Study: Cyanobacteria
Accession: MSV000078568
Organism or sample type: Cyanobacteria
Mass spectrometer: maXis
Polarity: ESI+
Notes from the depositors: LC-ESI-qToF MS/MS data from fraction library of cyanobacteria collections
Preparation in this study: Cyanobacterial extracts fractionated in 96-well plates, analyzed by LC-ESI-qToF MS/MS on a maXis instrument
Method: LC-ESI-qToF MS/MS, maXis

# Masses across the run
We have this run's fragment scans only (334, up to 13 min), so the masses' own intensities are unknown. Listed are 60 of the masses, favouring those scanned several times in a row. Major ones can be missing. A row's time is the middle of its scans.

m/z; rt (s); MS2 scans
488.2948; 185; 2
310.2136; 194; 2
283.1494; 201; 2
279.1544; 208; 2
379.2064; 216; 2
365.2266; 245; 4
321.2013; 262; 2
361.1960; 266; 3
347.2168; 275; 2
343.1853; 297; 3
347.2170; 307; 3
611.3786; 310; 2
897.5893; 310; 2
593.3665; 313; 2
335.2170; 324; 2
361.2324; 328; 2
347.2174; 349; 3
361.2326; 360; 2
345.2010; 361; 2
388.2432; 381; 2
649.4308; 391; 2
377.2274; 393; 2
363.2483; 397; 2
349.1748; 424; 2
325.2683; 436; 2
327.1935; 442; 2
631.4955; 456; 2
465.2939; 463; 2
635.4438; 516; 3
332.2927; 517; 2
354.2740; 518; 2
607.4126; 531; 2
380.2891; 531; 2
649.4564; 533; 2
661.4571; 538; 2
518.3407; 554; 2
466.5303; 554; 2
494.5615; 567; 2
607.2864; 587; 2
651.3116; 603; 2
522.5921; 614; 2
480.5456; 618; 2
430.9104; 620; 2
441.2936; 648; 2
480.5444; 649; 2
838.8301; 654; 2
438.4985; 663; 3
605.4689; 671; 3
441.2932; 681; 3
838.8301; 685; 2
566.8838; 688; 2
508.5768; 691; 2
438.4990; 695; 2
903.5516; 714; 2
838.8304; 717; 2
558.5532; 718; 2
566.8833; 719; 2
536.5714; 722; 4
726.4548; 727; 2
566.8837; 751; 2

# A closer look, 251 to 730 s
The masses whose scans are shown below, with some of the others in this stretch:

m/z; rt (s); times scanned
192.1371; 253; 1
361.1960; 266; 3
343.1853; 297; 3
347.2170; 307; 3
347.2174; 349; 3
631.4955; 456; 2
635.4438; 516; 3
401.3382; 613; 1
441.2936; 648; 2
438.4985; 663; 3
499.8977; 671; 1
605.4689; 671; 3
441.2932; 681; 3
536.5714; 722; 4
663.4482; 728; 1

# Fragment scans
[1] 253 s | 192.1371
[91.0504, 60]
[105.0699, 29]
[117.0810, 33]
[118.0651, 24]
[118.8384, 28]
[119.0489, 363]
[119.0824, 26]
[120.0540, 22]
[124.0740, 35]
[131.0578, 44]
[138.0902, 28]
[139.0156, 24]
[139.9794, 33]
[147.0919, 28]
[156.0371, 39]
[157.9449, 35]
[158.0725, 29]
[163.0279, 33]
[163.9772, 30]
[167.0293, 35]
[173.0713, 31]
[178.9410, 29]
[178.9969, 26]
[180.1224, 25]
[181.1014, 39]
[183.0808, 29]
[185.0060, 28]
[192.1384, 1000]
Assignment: Best ion formula, uncertain: C12H18NO+. Estimated probability 0.84. Class: Benzene and substituted derivatives.
Assigned peaks:
  192.1384 precursor
  138.0902 C8H12NO+ (loss of C4H6)
  124.0740 C7H10NO+ (loss of C5H8)
  119.0489 C8H7O+ (loss of C4H11N)
  118.0651 C8H8N+ (loss of C4H10O)
  105.0699 C8H9+ (loss of C4H9NO)

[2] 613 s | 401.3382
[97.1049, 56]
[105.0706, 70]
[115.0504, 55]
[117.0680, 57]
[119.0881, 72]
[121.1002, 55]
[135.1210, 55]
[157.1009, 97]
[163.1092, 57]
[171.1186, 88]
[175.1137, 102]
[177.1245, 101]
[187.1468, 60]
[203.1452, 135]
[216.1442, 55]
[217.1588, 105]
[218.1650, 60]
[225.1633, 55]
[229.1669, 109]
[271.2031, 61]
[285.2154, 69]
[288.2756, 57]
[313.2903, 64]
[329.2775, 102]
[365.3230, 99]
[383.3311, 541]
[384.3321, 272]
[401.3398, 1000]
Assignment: Best ion formula, uncertain: C27H45O2+. Estimated probability 0.84.
Assigned peaks:
  401.3398 precursor
  383.3311 C27H43O+ (loss of H2O)
  365.3230 C27H41+ (loss of 2 H2O)
  313.2903 C23H37+ (loss of C4H8O2)
  271.2031 C19H27O+ (loss of C8H18O)
  217.1588 C15H21O+ (loss of C12H24O)
  203.1452 C14H19O+ (loss of C13H26O)
  187.1468 C14H19+
  175.1137 C12H15O+
  171.1186 C13H15+
  157.1009 C12H13+
  121.1002 C9H13+
  117.0680 C9H9+
  105.0706 C8H9+
Structure candidates for C27H44O2 [M+H]+, most likely first:
  alfacalcidol, C=C1C(=CC=C2CCCC3(C)C2CCC3C(C)CCCC(C)C)CC(O)CC1O 0.21
  Cholesta-5,7-diene-1,3-diol, CC(C)CCCC(C)C1CCC2C3=CC=C4CC(O)CC(O)C4(C)C3CCC21C 0.05
  7-Dehydrocholesterol 5,6-oxide, CC(C)CCCC(C)C1CCC2C3=CC4OC45CC(O)CCC5(C)C3CCC21C 0.05
  not listed 0.69

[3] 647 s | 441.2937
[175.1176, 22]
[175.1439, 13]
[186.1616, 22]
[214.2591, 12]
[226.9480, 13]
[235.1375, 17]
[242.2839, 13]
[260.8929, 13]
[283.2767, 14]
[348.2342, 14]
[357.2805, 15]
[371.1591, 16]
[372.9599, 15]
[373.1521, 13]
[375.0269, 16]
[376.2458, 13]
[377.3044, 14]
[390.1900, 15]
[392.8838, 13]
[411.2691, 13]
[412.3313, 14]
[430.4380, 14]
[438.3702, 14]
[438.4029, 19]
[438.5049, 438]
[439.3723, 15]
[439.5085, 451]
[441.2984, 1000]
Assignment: Best ion formula, uncertain: C26H42NaO4+. A better scan would help confirm this.

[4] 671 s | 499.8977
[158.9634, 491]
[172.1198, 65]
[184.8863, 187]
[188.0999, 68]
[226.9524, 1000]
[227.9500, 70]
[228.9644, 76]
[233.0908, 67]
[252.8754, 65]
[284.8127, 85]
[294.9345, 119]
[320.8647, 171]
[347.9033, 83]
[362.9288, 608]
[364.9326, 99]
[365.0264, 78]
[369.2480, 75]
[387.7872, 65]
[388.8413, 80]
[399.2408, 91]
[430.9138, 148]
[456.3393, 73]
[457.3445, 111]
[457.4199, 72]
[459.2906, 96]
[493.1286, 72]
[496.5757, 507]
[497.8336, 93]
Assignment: Reads as inorganic or metal-containing ion. A better scan would help confirm this. Estimated probability 0.66.

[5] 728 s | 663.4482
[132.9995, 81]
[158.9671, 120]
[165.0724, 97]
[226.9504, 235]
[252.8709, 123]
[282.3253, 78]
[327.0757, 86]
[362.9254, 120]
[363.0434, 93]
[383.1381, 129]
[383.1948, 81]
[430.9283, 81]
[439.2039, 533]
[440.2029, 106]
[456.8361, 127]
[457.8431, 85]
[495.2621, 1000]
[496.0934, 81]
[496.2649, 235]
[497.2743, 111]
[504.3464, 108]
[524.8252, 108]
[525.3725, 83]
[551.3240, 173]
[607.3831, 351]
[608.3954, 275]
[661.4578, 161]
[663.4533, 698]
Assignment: Best ion formula, uncertain: C42H64O4P+. Estimated probability 0.89.
Assigned peaks:
  663.4533 precursor
  551.3240 C34H48O4P+ (loss of C8H16)
  495.2621 C30H40O4P+ (loss of C12H24)
  439.2039 C26H32O4P+
  383.1381 C22H24O4P+
  327.0757 C18H16O4P+
Structure candidates for C42H63O4P [M+H]+, most likely first:
  Tris(2,4-di-tert-butylphenyl)phosphate, CC(C)(C)c1ccc(OP(=O)(Oc2ccc(C(C)(C)C)cc2C(C)(C)C)Oc2ccc(C(C)(C)C)cc2C(C)(C)C)c(C(C)(C)C)c1 0.23
  tris(2,6-ditert-butylphenyl) phosphate, CC(C)(C)c1cccc(C(C)(C)C)c1OP(=O)(Oc1c(C(C)(C)C)cccc1C(C)(C)C)Oc1c(C(C)(C)C)cccc1C(C)(C)C 0.04
  not listed 0.73

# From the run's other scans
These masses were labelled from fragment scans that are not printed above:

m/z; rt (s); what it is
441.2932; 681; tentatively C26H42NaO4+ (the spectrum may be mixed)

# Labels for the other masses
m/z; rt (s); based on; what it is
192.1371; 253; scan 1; tentatively C12H18NO+
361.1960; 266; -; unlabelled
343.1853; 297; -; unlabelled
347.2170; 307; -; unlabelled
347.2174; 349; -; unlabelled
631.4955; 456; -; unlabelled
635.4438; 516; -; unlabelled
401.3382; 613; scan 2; tentatively C27H45O2+
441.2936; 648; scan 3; tentatively C26H42NaO4+
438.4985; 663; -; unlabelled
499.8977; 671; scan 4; probably an inorganic or metal-containing ion
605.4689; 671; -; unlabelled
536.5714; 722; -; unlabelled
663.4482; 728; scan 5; tentatively C42H64O4P+